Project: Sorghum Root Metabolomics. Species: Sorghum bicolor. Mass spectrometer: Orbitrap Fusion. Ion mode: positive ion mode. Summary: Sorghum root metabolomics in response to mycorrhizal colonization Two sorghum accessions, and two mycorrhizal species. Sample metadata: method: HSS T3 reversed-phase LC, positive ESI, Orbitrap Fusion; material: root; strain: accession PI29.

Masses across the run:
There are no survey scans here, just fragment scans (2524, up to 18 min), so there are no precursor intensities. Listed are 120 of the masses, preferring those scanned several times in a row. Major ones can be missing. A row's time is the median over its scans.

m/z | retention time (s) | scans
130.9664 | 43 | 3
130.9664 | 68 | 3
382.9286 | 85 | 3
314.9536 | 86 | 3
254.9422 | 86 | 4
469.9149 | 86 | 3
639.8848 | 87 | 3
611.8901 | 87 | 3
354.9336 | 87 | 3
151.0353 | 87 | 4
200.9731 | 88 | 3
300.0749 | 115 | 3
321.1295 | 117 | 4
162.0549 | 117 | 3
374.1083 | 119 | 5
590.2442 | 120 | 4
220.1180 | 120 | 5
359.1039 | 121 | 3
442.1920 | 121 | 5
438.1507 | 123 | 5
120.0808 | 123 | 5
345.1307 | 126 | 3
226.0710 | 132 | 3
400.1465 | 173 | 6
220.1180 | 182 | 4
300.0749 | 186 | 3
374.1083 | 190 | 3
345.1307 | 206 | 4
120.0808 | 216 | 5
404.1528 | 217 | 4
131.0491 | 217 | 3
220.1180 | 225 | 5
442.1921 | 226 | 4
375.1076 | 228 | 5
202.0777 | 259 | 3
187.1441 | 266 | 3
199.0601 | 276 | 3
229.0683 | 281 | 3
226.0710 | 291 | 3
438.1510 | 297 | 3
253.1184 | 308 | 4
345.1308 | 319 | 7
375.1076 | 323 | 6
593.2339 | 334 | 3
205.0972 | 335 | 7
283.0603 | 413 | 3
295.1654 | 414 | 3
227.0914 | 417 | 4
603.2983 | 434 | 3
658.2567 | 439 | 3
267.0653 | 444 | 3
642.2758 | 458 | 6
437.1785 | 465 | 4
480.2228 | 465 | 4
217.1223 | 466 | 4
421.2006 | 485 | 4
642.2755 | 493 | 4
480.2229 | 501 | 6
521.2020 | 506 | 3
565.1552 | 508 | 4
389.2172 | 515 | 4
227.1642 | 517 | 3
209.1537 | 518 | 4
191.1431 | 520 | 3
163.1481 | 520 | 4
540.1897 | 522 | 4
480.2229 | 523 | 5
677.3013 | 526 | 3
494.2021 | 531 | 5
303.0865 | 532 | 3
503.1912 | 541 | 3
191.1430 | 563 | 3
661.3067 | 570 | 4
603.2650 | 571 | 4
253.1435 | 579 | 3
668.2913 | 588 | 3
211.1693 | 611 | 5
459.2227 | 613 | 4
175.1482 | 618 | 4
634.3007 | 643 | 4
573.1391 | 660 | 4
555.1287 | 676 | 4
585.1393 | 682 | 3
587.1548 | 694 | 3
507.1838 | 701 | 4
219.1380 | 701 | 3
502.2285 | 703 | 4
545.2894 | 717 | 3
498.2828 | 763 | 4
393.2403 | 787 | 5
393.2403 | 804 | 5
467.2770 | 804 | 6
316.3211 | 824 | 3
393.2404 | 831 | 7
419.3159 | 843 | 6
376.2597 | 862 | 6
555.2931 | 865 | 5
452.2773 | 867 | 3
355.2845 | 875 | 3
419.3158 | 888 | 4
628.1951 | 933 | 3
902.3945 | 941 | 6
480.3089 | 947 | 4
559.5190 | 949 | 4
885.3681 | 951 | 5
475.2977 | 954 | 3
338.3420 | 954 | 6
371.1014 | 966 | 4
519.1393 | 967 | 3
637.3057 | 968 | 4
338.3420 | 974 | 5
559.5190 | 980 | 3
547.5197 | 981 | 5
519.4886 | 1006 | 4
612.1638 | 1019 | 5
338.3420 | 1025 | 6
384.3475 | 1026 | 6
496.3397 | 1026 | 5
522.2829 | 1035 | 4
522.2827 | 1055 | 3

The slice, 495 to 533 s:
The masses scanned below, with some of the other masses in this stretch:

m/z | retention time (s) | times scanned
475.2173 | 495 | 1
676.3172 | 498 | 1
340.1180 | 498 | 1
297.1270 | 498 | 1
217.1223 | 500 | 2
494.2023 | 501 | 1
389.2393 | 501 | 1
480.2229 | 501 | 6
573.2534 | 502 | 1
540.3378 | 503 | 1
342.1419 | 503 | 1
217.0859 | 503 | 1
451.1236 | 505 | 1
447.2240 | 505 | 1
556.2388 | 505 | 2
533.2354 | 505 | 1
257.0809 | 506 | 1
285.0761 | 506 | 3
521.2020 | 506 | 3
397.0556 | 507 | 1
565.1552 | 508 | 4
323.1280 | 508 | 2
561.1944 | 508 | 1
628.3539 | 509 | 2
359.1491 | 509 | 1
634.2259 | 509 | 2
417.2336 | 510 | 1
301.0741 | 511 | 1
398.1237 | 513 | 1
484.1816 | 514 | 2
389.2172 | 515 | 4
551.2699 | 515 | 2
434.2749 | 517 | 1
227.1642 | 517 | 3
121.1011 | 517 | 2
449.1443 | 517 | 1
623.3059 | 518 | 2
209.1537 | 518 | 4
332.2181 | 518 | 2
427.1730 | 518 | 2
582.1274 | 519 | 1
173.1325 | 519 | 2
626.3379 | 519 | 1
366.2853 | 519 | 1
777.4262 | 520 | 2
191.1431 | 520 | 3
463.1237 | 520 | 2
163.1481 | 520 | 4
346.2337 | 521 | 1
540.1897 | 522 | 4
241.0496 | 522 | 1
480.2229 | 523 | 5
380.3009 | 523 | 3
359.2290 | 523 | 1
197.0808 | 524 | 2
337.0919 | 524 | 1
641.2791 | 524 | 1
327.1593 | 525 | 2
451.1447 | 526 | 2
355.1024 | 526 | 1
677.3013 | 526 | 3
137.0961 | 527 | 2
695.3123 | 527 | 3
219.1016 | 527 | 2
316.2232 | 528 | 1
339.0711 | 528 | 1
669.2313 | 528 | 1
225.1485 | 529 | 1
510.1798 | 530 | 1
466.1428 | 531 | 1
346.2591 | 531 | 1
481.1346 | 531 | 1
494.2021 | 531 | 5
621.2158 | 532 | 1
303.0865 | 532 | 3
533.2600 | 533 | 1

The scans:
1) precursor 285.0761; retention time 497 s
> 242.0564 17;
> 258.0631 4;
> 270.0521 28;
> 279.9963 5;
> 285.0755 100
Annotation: Ion C16H13O5+, likely [M+H]+ of C16H12O5; structure open.
Ranked candidates: 2-(3-hydroxy-4-methoxyphenyl)chromenylium-5,7-diol, COc1ccc(-c2ccc3c(O)cc(O)cc3[o+]2)cc1O as [M]+, p=12%; biochanin A, COc1ccc(-c2coc3cc(O)cc(O)c3c2=O)cc1 as [M+H]+, p=6%; Acacetin, COc1ccc(-c2cc(=O)c3c(O)cc(O)cc3o2)cc1 as [M+H]+, p=6%; something else, p=76%
Peak formulas, by exact mass: 285.0755 C16H13O5+ precursor; 270.0521 C15H10O5+•; 242.0564 C14H10O4+•

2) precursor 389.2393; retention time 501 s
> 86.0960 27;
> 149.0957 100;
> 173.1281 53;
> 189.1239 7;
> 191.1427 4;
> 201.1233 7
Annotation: Ion C17H33N4O6+, likely [M+H]+ of C17H32N4O6; structure open. Likely class: Polypeptides.
Peak formulas, by exact mass: 201.1233 C9H17N2O3+ (C8H16N2O3 lost); 191.1427 C13H19O+ (C4H14N4O5 lost); 173.1281 C8H17N2O2+; 149.0957 C10H13O+; 86.0960 C5H12N+

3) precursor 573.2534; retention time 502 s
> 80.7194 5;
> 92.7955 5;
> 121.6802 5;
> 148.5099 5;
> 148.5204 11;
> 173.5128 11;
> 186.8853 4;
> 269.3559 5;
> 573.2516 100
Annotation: Ion formula probably C25H42NaO13+. Another ion of the same compound would help confirm this.

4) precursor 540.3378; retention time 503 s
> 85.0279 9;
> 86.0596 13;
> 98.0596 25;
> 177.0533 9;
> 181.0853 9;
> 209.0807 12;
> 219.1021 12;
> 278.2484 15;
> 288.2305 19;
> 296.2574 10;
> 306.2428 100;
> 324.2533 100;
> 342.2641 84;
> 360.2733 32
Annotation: Ion formula probably C25H50NO11+.

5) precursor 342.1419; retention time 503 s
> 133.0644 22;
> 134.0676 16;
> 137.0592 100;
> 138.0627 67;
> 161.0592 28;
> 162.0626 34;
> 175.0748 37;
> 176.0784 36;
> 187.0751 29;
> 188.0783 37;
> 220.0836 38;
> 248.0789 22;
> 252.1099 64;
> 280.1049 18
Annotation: The ion is C20H21O5+. What was isolated is the M+1 isotope of that ion.

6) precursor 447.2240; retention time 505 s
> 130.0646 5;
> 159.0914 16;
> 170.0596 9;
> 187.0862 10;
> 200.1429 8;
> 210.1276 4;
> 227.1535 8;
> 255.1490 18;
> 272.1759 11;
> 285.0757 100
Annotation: Ion formula probably C22H31N4O6+.
Peak formulas, by exact mass: 285.0757 C16H13O5+ (C6H18N4O lost); 272.1759 C18H24O2+•; 255.1490 C16H19N2O+ (C6H12N2O5 lost); 227.1535 C15H19N2+; 210.1276 C15H16N+; 200.1429 C14H18N+; 187.0862 C11H11N2O+; 170.0596 C11H8NO+; 159.0914 C10H11N2+; 130.0646 C9H8N+

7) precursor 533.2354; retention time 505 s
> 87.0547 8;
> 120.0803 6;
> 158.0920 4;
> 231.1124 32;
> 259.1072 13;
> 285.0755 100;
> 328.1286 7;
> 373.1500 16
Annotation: Fragments with one fitting formula: 120.0803 C8H10N+, 87.0547 C3H7N2O+. Tentative formulas, best first: C24H33N6O8+ 0.14. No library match.

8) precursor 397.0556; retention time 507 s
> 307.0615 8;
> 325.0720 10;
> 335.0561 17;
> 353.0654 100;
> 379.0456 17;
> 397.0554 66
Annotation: Losses from the precursor: CO2 to 353.0654. Tentative formulas, best first: C19H23BrClO2+ 0.08. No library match.

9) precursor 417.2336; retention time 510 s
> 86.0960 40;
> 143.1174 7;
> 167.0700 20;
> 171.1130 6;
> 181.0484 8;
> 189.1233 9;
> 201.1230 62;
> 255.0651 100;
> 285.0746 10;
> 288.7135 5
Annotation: Fragments with one fitting formula: 167.0700 C9H11O3+, 143.1174 C7H15N2O+, 86.0960 C5H12N+. Often a marker: 86.0960 (leucine or isoleucine immonium); isomers are possible. Formula: undetermined. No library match.

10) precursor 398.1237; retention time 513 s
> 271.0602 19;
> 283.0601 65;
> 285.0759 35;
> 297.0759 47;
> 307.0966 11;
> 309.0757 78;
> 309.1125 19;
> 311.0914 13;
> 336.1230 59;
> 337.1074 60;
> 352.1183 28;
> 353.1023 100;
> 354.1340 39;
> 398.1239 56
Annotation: The ion is C21H20NO7+.

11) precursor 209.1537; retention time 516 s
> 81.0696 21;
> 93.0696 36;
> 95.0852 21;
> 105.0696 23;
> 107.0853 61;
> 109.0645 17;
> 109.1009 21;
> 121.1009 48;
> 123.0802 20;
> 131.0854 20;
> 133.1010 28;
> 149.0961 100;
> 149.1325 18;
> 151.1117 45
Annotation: Ion C13H21O2+, likely [M+H]+ of C13H20O2; structure open.
Peak formulas, by exact mass: 151.1117 C10H15O+ (C3H6O lost); 149.1325 C11H17+ (C2H4O2 lost); 149.0961 C10H13O+ (C3H8O lost); 133.1010 C10H13+ (C3H8O2 lost); 131.0854 C10H11+; 123.0802 C8H11O+ (C5H10O lost); 121.1009 C9H13+ (C4H8O2 lost); 109.1009 C8H13+ (C5H8O2 lost); 109.0645 C7H9O+ (C6H12O lost); 107.0853 C8H11+ (C5H10O2 lost); 105.0696 C8H9+ (C5H12O2 lost); 95.0852 C7H11+ (C6H10O2 lost); 93.0696 C7H9+ (C6H12O2 lost); 81.0696 C6H9+ (C7H12O2 lost)

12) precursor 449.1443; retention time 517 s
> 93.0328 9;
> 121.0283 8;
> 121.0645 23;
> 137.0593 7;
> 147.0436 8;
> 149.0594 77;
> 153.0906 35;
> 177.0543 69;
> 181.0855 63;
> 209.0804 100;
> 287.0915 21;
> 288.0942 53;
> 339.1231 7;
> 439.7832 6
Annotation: Ion C22H25O10+, likely [M+H]+ of C22H24O10; structure open.
Peak formulas, by exact mass: 209.0804 C11H13O4+; 181.0855 C10H13O3+; 177.0543 C10H9O3+; 153.0906 C9H13O2+; 149.0594 C9H9O2+; 147.0436 C9H7O2+; 137.0593 C8H9O2+; 121.0645 C8H9O+; 121.0283 C7H5O2+; 93.0328 C6H5O+

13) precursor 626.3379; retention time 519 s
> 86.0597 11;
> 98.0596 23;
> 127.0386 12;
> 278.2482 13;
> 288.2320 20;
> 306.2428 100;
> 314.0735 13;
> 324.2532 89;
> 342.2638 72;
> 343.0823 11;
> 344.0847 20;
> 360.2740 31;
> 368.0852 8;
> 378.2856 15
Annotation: Fragments with one fitting formula: 127.0386 C6H7O3+, 98.0596 C5H8NO+, 86.0597 C4H8NO+. Formula: undetermined. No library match.

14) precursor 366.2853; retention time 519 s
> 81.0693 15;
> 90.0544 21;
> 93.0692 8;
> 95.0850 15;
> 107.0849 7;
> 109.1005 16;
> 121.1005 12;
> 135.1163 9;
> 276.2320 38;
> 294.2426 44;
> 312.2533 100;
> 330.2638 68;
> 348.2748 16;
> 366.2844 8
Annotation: Ion C18H40NO6+, likely [M+H]+ of C18H39NO6; structure open.

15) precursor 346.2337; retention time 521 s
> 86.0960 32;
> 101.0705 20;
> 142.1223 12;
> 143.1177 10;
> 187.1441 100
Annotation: Ion C16H32N3O5+, likely [M+H]+ of C16H31N3O5; structure open. Likely class: Polypeptides.
Ranked candidates for C16H31N3O5 [M+H]+: Thr-Ile-Leu, CCC(C)C(NC(=O)C(N)C(C)O)C(=O)NC(CC(C)C)C(=O)O, p=10%; Thr-Ile-Ile, CCC(C)C(NC(=O)C(NC(=O)C(N)C(C)O)C(C)CC)C(=O)O, p=8%; Thr-Leu-Ile, CCC(C)C(NC(=O)C(CC(C)C)NC(=O)C(N)C(C)O)C(=O)O, p=5%; Thr-Leu-Leu, CC(C)CC(NC(=O)C(CC(C)C)NC(=O)C(N)C(C)O)C(=O)O, p=4%; something else, p=73%
Peak formulas, by exact mass: 187.1441 C9H19N2O2+ (C7H13NO3 lost); 143.1177 C7H15N2O+; 142.1223 C8H16NO+; 101.0705 C4H9N2O+; 86.0960 C5H12N+

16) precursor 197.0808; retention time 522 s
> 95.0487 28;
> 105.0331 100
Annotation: Likely 2,3-dihydroxypropyl benzoate, O=C(OCC(O)CO)c1ccccc1 (C10H12O4, [M+H]+). Likely class: Benzene and substituted derivatives.
Ranked candidates for C10H12O4 [M+H]+: 2,3-dihydroxypropyl benzoate, O=C(OCC(O)CO)c1ccccc1, p=71%; something else, p=29%
Peak formulas, by exact mass: 105.0331 C7H5O+ benzoyl; 95.0487 C6H7O+ (C4H6O3 lost)

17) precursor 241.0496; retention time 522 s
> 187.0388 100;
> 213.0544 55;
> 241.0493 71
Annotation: Ion C14H9O4+, likely [M+H]+ of C14H8O4; structure open.
Ranked candidates for C14H8O4 [M+H]+: 5,8-dihydroxyanthracene-1,4-dione, O=C1C=CC(=O)c2cc3c(O)ccc(O)c3cc21, p=27%; 1,6-dihydroxyphenanthrene-9,10-dione, O=C1C(=O)c2c(O)cccc2-c2cc(O)ccc21, p=4%; something else, p=69%
Peak formulas, by exact mass: 241.0493 C14H9O4+ precursor; 213.0544 C13H9O3+ (CO lost); 187.0388 C11H7O3+ (C3H2O lost)

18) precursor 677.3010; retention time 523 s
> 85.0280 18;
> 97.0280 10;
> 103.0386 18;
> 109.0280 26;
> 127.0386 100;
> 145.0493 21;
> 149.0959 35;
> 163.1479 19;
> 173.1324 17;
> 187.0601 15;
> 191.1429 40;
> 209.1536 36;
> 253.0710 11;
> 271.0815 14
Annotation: Ion C31H49O16+, likely [M+H]+ of C31H48O16; structure open.
Peak formulas, by exact mass: 209.1536 C13H21O2+; 191.1429 C13H19O+; 187.0601 C8H11O5+; 173.1324 C13H17+; 163.1479 C12H19+; 149.0959 C10H13O+; 145.0493 C6H9O4+; 127.0386 C6H7O3+; 109.0280 C6H5O2+; 103.0386 C4H7O3+; 97.0280 C5H5O2+; 85.0280 C4H5O2+

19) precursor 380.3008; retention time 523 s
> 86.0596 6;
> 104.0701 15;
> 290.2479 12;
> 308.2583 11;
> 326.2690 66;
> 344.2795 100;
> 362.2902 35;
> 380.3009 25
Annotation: Ion C19H42NO6+, likely [M+H]+ of C19H41NO6; structure open.

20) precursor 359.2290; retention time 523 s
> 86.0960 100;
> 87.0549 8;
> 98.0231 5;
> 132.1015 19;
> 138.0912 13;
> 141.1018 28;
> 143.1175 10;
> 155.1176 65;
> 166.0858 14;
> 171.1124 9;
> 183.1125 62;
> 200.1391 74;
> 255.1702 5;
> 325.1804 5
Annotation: Tentatively Asn-Leu-Ile, CCC(C)C(NC(=O)C(CC(C)C)NC(=O)C(N)CC(N)=O)C(=O)O or a related isomer (C16H30N4O5, [M+H]+). Likely class: Polypeptides.
Peak formulas, by exact mass: 255.1702 C13H23N2O3+ (C3H8N2O2 lost); 200.1391 C9H18N3O2+ (C7H13NO3 lost); 183.1125 C9H15N2O2+ (C7H16N2O3 lost); 171.1124 C8H15N2O2+ (C8H16N2O3 lost); 166.0858 C9H12NO2+ (C7H19N3O3 lost); 155.1176 C8H15N2O+; 143.1175 C7H15N2O+; 141.1018 C7H13N2O+; 138.0912 C8H12NO+; 132.1015 C6H14NO2+; 98.0231 C4H4NO2+; 87.0549 C3H7N2O+; 86.0960 C5H12N+

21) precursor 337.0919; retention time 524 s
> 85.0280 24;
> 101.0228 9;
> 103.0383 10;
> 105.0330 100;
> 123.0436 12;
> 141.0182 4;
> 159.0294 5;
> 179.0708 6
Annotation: Ion formula probably C16H17O8+.
Peak formulas, by exact mass: 141.0182 C6H5O4+ (C10H12O4 lost); 123.0436 C7H7O2+; 105.0330 C7H5O+; 103.0383 C4H7O3+; 101.0228 C4H5O3+; 85.0280 C4H5O2+

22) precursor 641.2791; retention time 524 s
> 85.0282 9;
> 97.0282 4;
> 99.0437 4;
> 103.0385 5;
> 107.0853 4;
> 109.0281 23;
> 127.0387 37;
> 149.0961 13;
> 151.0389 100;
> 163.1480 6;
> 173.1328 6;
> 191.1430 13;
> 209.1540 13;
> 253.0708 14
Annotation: Fragments with one fitting formula: 163.1480 C12H19+, 127.0387 C6H7O3+, 109.0281 C6H5O2+, 103.0385 C4H7O3+, 85.0282 C4H5O2+. Formula: undetermined. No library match.

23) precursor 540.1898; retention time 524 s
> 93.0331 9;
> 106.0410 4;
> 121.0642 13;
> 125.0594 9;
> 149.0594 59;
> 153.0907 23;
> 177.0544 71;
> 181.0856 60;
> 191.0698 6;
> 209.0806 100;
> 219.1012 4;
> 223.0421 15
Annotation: Fragments with one fitting formula: 153.0907 C9H13O2+, 125.0594 C7H9O2+, 121.0642 C8H9O+, 93.0331 C6H5O+. Tentative formulas, best first: C25H34NO10S+ 0.36; C19H35NNaO15+ 0.08. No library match.

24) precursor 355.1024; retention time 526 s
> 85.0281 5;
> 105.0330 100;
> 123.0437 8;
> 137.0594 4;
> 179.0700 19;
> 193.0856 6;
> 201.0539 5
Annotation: Likely O=C(OCC(O)COC1OC(C(=O)O)C(O)C(O)C1O)c1ccccc1 or a close isomer (C16H20O10, [M+H-H2O]+). Likely class: Organooxygen compounds.
Ranked candidates for C16H20O10 [M+H-H2O]+: O=C(OCC(O)COC1OC(C(=O)O)C(O)C(O)C1O)c1ccccc1, p=31%; O=C(OCC(CO)OC1OC(C(=O)O)C(O)C(O)C1O)c1ccccc1 (in silico), p=4%; something else, p=65%
Peak formulas, by exact mass: 201.0539 C12H9O3+ (C4H10O6 lost); 193.0856 C11H13O3+ (C5H6O6 lost); 179.0700 C10H11O3+ (C6H8O6 lost); 137.0594 C8H9O2+; 123.0437 C7H7O2+; 105.0330 C7H5O+; 85.0281 C4H5O2+

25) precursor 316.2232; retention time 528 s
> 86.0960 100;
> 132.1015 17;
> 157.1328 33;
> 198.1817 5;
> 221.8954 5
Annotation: Ion C15H30N3O4+, likely [M+H]+ of C15H29N3O4; structure open.
Ranked candidates for C15H29N3O4 [M+H]+: Ala-Leu-Leu, CC(C)CC(NC(=O)C(CC(C)C)NC(=O)C(C)N)C(=O)O, p=35%; Leu-Ala-Leu, CC(C)CC(N)C(=O)NC(C)C(=O)NC(CC(C)C)C(=O)O, p=15%; Ala-Ile-Ile, CCC(C)C(NC(=O)C(NC(=O)C(C)N)C(C)CC)C(=O)O, p=11%; Ile-Ala-Ile, CCC(C)C(N)C(=O)NC(C)C(=O)NC(C(=O)O)C(C)CC, p=6%; Ile-Ala-Leu, CCC(C)C(N)C(=O)NC(C)C(=O)NC(CC(C)C)C(=O)O, p=4%; something else, p=29%
Peak formulas, by exact mass: 157.1328 C8H17N2O+ (C7H13NO3 lost); 132.1015 C6H14NO2+ (C9H16N2O2 lost); 86.0960 C5H12N+

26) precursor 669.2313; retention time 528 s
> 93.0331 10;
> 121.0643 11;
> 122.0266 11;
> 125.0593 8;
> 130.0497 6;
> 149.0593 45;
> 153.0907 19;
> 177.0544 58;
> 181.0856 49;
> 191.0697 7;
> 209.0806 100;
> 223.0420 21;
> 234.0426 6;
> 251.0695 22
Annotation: Fragments with one fitting formula: 153.0907 C9H13O2+, 130.0497 C5H8NO3+, 125.0593 C7H9O2+, 121.0643 C8H9O+, 93.0331 C6H5O+. Formula: undetermined. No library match.

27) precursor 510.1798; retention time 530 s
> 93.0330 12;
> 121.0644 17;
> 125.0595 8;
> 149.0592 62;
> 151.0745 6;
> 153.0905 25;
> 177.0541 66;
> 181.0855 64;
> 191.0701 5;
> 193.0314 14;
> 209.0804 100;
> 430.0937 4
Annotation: Tentative formulas, best first: C18H33NNaO14+ 0.67; C24H32NO9S+ 0.32. If right, neutral C18H33NO14, [M+Na]+. Under C18H33NNaO14+: peaks explained: 209.0804 C11H13O4+, 193.0314 C4H10NaO7+, 191.0701 C11H11O3+, 181.0855 C10H13O3+, 177.0541 C10H9O3+, 153.0905 C9H13O2+, 151.0745 C9H11O2+, 149.0592 C9H9O2+, 125.0595 C7H9O2+, 121.0644 C8H9O+, 93.0330 C6H5O+. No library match.

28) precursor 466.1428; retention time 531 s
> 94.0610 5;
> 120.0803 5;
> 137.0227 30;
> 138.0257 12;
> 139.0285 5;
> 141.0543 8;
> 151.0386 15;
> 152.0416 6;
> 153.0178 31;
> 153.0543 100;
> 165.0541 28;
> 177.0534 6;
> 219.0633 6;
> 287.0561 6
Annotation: Fragments with one fitting formula: 153.0543 C8H9O3+, 141.0543 C7H9O3+, 120.0803 C8H10N+. Formula: undetermined. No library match.

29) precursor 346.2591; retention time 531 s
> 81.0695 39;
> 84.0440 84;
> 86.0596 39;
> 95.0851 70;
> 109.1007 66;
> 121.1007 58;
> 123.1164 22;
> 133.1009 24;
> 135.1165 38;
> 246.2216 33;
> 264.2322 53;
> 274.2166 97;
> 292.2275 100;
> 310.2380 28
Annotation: Ion C18H36NO5+, likely [M+H]+ of C18H35NO5; structure open.
Peak formulas, by exact mass: 274.2166 C18H28NO+; 264.2322 C17H30NO+; 246.2216 C17H28N+; 135.1165 C10H15+; 133.1009 C10H13+; 123.1164 C9H15+; 121.1007 C9H13+; 109.1007 C8H13+; 95.0851 C7H11+; 86.0596 C4H8NO+; 84.0440 C4H6NO+; 81.0695 C6H9+

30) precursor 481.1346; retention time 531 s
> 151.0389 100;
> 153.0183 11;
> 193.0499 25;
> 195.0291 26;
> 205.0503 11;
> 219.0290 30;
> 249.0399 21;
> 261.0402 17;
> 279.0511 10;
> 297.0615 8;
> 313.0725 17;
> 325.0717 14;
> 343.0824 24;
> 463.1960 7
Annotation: Ion formula probably C22H25O12+. This spectrum alone may not be enough to confirm it.
Peak formulas, by exact mass: 219.0290 C11H7O5+; 195.0291 C9H7O5+; 153.0183 C7H5O4+; 151.0389 C8H7O3+

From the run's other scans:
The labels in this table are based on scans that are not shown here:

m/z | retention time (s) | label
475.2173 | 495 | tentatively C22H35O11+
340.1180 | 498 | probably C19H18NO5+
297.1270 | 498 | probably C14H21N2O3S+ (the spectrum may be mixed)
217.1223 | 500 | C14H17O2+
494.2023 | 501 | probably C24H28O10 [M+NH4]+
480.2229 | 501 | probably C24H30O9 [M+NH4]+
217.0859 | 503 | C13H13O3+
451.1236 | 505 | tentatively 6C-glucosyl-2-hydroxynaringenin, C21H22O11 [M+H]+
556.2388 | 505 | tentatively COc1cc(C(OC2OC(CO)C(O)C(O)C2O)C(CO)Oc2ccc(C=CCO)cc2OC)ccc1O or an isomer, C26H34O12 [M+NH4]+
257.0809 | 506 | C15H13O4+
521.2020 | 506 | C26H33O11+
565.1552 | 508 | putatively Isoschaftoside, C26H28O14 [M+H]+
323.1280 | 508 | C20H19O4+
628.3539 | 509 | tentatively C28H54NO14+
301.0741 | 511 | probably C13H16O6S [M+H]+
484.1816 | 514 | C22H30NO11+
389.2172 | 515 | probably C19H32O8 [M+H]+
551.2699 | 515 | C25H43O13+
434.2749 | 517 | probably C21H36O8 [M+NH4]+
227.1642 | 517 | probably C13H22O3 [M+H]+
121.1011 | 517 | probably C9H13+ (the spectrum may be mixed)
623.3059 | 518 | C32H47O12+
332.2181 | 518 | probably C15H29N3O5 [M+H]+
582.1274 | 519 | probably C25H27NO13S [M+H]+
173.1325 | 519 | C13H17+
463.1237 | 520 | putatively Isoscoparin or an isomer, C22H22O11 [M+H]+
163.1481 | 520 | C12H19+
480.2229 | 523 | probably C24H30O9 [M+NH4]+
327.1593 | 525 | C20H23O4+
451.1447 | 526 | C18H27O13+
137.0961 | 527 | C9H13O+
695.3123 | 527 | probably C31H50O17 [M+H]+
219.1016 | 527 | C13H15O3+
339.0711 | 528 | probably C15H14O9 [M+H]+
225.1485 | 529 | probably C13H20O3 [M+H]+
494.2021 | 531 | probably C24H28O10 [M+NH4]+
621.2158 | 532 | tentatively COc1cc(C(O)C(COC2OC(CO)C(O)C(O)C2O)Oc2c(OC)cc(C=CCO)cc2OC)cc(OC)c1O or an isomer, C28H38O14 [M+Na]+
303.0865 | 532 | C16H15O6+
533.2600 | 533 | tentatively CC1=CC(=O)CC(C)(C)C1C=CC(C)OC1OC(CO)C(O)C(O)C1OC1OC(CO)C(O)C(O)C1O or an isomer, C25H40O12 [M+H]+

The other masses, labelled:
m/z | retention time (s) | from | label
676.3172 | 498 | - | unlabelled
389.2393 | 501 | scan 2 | probably C17H32N4O6 [M+H]+
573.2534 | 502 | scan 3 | tentatively C25H42NaO13+
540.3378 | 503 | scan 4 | tentatively C25H50NO11+
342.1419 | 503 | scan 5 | perhaps an isotope peak of C20H21O5+
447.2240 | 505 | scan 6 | tentatively C22H31N4O6+
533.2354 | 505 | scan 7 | unlabelled
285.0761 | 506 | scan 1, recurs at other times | probably C16H12O5 [M+H]+ (perhaps background, or a peak's tail)
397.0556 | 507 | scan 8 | unlabelled
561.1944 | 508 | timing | probably [M+Na]+ of the molecule that gives 556.2388 (C26H34O12)
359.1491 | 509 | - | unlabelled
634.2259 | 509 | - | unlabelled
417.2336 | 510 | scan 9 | unlabelled
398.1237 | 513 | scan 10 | probably C21H20NO7+
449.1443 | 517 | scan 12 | probably C22H24O10 [M+H]+
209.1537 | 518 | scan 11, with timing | probably [M+H-H2O]+ of the molecule that gives 227.1642 (C13H22O3)
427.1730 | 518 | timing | probably [M+K]+ of the molecule that gives 389.2172 (C19H32O8)
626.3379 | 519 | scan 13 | unlabelled
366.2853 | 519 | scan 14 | probably C18H39NO6 [M+H]+
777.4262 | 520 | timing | probably [2M+H]+ of the molecule that gives 389.2172 (C19H32O8)
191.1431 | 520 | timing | probably [M+H-2H2O]+ of the molecule that gives 227.1642 (C13H22O3)
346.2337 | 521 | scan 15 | probably C16H31N3O5 [M+H]+
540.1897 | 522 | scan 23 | unlabelled
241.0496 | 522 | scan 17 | probably C14H8O4 [M+H]+
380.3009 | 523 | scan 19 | probably C19H41NO6 [M+H]+
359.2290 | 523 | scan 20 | tentatively Asn-Leu-Ile or an isomer, C16H30N4O5 [M+H]+
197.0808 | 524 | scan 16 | likely 2,3-dihydroxypropyl benzoate, C10H12O4 [M+H]+
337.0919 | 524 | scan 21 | tentatively C16H17O8+
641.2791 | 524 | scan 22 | unlabelled
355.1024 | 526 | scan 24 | likely O=C(OCC(O)COC1OC(C(=O)O)C(O)C(O)C1O)c1ccccc1 or an isomer, C16H20O10 [M+H-H2O]+
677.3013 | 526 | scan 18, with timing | probably [M+H-H2O]+ of the molecule that gives 695.3123 (C31H50O17)
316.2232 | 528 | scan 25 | probably C15H29N3O4 [M+H]+
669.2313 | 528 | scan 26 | unlabelled
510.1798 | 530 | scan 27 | unlabelled
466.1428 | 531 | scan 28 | unlabelled
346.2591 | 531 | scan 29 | probably C18H35NO5 [M+H]+
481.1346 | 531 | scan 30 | tentatively C22H25O12+

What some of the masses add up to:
- At 505 s, 2 masses probably come from one molecule, tentatively COc1cc(C(OC2OC(CO)C(O)C(O)C2O)C(CO)Oc2ccc(C=CCO)cc2OC)ccc1O or an isomer (C26H34O12): 556.2388 [M+NH4]+ and 561.1944 [M+Na]+.
- At 515 s, 3 masses probably come from one molecule, C19H32O8: 389.2172 [M+H]+, 427.1730 [M+K]+ and 777.4262 [2M+H]+.
- At 517 s, 3 masses probably come from one molecule, C13H22O3: 227.1642 [M+H]+, 209.1537 [M+H-H2O]+ and 191.1431 [M+H-2H2O]+.
- At 527 s, 2 masses probably come from one molecule, C31H50O17: 695.3123 [M+H]+ and 677.3013 [M+H-H2O]+.